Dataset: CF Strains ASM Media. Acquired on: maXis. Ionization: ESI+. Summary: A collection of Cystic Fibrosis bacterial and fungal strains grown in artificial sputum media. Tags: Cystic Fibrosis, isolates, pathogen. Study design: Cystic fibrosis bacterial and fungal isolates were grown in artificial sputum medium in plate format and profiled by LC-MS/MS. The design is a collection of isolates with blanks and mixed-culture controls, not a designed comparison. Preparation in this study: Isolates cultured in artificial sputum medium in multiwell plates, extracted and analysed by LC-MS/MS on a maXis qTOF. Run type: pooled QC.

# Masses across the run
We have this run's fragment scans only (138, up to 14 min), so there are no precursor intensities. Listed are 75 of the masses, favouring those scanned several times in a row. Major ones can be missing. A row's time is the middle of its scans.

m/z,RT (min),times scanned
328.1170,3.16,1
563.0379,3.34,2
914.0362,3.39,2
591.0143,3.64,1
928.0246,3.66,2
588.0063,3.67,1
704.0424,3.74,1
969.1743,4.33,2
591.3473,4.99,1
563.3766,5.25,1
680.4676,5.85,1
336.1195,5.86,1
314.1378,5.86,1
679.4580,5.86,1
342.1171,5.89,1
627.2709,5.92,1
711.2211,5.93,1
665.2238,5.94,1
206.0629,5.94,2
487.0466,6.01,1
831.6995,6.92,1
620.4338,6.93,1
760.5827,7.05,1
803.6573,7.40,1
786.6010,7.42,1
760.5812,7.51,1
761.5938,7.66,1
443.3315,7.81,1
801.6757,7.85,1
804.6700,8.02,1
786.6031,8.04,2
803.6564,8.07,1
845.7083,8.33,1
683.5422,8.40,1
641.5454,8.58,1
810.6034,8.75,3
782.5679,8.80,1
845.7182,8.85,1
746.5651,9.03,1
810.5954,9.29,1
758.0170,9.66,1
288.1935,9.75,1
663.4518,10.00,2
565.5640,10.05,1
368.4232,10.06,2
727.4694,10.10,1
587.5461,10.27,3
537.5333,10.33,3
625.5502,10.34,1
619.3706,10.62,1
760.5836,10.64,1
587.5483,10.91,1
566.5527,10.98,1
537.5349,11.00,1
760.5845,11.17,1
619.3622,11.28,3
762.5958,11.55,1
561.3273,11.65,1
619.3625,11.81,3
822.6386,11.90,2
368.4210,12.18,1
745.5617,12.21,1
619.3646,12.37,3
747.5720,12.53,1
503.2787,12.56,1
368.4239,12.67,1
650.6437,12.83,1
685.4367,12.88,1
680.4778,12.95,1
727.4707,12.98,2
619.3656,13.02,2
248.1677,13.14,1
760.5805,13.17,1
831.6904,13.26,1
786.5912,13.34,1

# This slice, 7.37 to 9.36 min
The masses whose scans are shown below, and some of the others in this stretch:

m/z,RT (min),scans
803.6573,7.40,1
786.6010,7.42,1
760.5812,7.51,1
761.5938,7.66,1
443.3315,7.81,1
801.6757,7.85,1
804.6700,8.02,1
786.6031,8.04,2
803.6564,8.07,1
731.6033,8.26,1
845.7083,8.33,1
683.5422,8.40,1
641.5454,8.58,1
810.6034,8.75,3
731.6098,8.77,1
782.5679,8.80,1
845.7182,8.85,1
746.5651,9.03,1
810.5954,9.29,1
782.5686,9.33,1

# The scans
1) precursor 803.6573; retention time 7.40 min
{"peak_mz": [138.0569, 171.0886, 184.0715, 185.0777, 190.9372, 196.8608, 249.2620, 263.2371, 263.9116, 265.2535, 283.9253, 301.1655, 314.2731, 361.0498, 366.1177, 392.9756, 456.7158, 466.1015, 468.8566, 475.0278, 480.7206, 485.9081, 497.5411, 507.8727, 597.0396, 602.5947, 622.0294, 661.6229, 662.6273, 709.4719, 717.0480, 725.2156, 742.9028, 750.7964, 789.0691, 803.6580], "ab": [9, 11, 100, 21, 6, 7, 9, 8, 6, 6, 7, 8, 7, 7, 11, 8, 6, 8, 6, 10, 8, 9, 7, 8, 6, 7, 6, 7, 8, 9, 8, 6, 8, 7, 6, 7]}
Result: Best ion formula, uncertain: C45H92N2O7P+.
Peak formulas, by exact mass: 171.0886 C4H16N2O3P+; 263.2371 C18H31O+; 265.2535 C18H33O+; 497.5411 C32H69N2O+; 803.6580 C45H92N2O7P+ (precursor)

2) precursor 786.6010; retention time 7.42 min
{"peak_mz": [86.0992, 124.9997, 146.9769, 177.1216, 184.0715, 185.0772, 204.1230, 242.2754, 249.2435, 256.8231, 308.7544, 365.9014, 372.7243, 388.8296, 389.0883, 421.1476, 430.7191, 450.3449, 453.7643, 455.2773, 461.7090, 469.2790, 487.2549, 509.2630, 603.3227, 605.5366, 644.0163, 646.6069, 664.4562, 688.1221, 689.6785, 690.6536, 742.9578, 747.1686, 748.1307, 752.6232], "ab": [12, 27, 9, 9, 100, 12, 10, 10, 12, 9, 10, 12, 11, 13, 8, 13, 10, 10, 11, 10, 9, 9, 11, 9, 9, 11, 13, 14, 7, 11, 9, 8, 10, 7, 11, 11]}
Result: Composition C44H85NO8P+; not identified further.

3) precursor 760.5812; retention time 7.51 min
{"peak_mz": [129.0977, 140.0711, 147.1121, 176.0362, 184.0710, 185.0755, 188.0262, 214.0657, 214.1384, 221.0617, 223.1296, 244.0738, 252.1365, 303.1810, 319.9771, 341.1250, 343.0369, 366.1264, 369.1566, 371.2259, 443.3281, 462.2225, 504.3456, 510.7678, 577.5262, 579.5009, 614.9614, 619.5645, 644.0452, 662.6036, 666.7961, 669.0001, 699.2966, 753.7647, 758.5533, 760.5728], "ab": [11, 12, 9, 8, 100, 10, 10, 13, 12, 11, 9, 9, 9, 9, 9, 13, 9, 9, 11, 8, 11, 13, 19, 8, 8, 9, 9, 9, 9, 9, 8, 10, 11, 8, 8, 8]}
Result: Best ion formula, uncertain: C42H83NO8P+.

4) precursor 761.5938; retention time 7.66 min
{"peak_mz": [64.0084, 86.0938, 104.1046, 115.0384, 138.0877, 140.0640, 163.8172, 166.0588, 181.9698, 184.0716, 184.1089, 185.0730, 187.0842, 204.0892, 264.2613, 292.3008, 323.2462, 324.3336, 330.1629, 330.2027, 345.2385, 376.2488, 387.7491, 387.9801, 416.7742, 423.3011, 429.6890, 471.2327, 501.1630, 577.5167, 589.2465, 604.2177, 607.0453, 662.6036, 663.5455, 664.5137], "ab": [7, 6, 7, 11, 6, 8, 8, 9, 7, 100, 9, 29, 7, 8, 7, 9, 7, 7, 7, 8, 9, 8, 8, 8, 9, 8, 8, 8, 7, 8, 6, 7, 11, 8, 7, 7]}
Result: Best ion formula, uncertain: C42H83NO8P+. What was isolated is the M+1 isotope of that ion. Estimated probability 0.61.

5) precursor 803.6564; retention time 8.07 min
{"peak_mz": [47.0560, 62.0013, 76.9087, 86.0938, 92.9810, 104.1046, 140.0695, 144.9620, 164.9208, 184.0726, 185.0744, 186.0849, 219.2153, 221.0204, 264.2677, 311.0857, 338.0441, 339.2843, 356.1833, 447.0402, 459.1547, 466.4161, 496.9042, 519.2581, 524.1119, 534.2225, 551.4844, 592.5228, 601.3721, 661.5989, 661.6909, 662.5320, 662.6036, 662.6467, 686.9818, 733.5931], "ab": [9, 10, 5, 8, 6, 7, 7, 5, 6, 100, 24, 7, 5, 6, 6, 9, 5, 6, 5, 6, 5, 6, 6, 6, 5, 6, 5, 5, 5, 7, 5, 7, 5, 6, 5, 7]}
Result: Composition C45H92N2O7P+; not identified further. A better scan would help confirm this. Estimated probability 0.94.
Peak formulas, by exact mass: 62.0013 C4N+; 140.0695 C7H10NO2+; 184.0726 C5H15NO4P+; 264.2677 C18H34N+; 662.6467 C43H84NO3+

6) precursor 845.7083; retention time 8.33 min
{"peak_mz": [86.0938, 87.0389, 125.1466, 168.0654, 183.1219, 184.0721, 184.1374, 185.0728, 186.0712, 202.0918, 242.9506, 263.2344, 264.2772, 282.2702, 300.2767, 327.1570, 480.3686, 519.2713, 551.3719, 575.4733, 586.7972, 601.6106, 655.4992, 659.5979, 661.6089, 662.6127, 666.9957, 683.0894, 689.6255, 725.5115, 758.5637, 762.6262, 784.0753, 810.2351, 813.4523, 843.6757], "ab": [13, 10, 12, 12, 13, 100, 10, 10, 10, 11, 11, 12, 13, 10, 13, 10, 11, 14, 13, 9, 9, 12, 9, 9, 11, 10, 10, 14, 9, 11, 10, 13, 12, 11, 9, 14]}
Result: A weak lead: PC O-40:2, C48H94NO7P, [M+NH4]+.

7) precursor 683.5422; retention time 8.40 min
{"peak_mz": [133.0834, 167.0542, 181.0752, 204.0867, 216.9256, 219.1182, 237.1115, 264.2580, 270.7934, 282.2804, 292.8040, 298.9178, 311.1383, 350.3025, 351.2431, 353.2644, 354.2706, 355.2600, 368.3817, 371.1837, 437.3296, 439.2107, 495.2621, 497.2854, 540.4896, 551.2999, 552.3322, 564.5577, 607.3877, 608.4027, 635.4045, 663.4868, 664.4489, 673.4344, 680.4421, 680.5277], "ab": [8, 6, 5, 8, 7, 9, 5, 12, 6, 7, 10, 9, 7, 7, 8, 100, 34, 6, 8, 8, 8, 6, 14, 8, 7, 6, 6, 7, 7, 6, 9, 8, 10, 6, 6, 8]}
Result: Composition C38H76NaO8+; not identified further. A better scan would help confirm this. Estimated probability 0.97.
Peak formulas, by exact mass: 167.0542 C5H11O6+; 353.2644 C19H38NaO4+

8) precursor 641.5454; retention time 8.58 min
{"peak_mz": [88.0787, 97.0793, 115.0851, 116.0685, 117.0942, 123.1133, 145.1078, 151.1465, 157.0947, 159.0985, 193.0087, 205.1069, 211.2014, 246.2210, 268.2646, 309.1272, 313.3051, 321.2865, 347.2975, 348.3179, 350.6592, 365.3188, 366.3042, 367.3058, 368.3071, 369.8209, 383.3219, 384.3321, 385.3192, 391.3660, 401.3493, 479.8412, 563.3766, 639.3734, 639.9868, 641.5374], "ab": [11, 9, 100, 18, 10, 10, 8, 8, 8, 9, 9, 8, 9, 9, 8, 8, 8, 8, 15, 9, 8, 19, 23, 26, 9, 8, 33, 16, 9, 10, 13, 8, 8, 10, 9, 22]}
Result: Best ion formula, uncertain: C37H73N2O6+. This spectrum alone may not be enough to confirm it.

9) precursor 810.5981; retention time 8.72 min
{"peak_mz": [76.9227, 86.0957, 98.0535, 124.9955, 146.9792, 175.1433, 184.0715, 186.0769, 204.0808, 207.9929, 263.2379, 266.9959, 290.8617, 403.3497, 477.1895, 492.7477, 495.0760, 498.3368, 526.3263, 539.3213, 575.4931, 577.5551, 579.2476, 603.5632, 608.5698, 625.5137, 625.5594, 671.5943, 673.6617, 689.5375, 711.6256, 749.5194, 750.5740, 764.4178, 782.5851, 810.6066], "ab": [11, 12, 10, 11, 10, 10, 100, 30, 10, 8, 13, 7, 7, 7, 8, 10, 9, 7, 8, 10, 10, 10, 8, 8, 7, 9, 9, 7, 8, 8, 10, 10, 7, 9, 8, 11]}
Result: Likely the lipid PC 38:4 (C46H84NO8P, [M+H]+). Estimated probability 0.74.
Peak formulas, by exact mass: 86.0957 C5H12N+; 204.0808 C15H10N+; 263.2379 C18H31O+; 498.3368 C27H49NO5P+; 526.3263 C28H49NO6P+; 577.5551 C38H73O3+; 625.5137 C34H74O7P+; 625.5594 C42H73O3+; 750.5740 C44H81NO6P+ (loss of C2H4O2); 810.6066 C46H85NO8P+ (precursor)

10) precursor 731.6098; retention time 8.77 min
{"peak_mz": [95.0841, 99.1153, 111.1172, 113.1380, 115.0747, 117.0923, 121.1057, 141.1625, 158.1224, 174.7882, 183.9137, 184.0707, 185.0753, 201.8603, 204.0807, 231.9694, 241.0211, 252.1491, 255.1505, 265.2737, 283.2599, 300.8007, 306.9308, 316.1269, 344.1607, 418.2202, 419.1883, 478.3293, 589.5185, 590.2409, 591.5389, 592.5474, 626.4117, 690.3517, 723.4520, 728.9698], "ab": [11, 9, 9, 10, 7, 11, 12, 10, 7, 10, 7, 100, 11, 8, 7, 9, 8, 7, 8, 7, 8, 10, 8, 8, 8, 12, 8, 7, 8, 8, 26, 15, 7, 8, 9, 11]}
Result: Best ion formula, uncertain: C41H84N2O6P+.

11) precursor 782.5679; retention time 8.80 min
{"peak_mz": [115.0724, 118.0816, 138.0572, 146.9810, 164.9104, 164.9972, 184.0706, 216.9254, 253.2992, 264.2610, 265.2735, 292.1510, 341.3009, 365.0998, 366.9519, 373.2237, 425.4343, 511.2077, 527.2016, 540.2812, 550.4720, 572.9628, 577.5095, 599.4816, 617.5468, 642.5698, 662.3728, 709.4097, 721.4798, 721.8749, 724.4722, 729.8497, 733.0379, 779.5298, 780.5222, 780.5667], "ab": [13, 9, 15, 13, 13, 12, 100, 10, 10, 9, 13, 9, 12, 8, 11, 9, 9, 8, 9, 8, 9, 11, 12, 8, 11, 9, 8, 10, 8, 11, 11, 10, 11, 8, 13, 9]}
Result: Best ion formula, uncertain: C44H81NO8P+.

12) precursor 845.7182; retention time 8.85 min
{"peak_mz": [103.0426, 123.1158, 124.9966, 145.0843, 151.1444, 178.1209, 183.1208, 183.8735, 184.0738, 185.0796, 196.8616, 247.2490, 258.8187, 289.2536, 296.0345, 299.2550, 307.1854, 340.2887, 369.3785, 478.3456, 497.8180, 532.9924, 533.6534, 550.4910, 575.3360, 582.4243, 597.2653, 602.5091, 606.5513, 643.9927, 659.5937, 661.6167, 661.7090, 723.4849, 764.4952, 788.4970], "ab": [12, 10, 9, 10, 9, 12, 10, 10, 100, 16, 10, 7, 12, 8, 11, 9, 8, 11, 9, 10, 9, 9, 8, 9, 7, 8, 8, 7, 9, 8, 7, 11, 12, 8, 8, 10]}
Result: A weak lead: PC O-40:2, C48H94NO7P, [M+NH4]+. A better scan would help confirm this. Estimated probability 0.69.
Peak formulas, by exact mass: 123.1158 C9H15+; 184.0738 C5H15NO4P+; 289.2536 C20H33O+; 661.6167 C43H81O4+

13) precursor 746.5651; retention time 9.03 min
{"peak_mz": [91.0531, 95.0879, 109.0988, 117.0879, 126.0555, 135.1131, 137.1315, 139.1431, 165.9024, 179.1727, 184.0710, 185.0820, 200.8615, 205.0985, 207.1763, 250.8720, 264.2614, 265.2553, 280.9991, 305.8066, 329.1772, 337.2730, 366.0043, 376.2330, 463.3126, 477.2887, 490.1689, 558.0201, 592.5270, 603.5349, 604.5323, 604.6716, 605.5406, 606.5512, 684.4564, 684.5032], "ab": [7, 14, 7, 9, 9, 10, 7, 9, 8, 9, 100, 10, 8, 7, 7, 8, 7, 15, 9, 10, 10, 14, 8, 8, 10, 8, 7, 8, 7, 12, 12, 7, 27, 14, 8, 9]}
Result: Best ion formula, uncertain: C41H81NO8P+.

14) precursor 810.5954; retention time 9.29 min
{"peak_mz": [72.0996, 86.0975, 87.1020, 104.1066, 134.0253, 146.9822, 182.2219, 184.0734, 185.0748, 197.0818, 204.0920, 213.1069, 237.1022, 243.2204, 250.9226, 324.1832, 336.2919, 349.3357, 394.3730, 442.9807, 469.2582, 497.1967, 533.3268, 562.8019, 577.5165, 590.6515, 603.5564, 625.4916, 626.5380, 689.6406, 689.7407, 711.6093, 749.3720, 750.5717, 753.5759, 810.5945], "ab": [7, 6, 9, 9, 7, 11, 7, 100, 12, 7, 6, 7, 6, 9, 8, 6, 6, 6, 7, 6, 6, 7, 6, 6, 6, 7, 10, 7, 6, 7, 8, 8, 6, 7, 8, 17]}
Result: Likely the lipid PC 38:4 (C46H84NO8P, [M+H]+). Estimated probability 0.74.
Peak formulas, by exact mass: 86.0975 C5H12N+; 104.1066 C5H14NO+; 184.0734 C5H15NO4P+; 197.0818 C10H13O4+; 324.1832 C17H26NO5+; 336.2919 C21H38NO2+; 533.3268 C27H50O8P+; 577.5165 C37H69O4+; 689.6406 C45H85O4+; 753.5759 C44H82O7P+ (loss of C2H3NO); 810.5945 C46H85NO8P+ (precursor)

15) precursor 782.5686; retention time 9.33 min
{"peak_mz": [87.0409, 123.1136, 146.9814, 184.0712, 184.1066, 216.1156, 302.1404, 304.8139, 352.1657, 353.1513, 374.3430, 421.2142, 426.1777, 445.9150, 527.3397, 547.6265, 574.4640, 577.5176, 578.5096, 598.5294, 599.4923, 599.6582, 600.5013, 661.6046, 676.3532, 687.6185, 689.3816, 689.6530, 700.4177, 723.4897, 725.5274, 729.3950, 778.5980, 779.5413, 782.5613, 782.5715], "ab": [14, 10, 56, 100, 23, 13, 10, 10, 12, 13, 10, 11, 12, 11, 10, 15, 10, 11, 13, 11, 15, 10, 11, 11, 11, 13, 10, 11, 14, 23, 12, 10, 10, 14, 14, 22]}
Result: Best ion formula, uncertain: C44H81NO8P+.

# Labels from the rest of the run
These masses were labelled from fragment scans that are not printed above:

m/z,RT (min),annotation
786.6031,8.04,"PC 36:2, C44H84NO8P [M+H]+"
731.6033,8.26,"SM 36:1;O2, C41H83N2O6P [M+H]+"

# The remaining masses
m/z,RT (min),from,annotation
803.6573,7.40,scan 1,tentatively C45H92N2O7P+
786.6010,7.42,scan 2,probably C44H85NO8P+
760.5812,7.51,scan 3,tentatively C42H83NO8P+
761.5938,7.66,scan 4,perhaps an isotope peak of C42H83NO8P+
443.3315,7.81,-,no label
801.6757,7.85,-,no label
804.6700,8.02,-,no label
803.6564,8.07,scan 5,probably C45H92N2O7P+
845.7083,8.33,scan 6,"tentatively PC O-40:2, C48H94NO7P [M+NH4]+"
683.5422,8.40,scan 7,probably C38H76NaO8+
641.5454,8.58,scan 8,tentatively C37H73N2O6+
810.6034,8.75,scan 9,"likely PC 38:4, C46H84NO8P [M+H]+"
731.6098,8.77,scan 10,tentatively C41H84N2O6P+
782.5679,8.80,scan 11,tentatively C44H81NO8P+
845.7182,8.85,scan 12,"tentatively PC O-40:2, C48H94NO7P [M+NH4]+"
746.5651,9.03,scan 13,tentatively C41H81NO8P+
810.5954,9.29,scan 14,"likely PC 38:4, C46H84NO8P [M+H]+"
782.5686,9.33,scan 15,tentatively C44H81NO8P+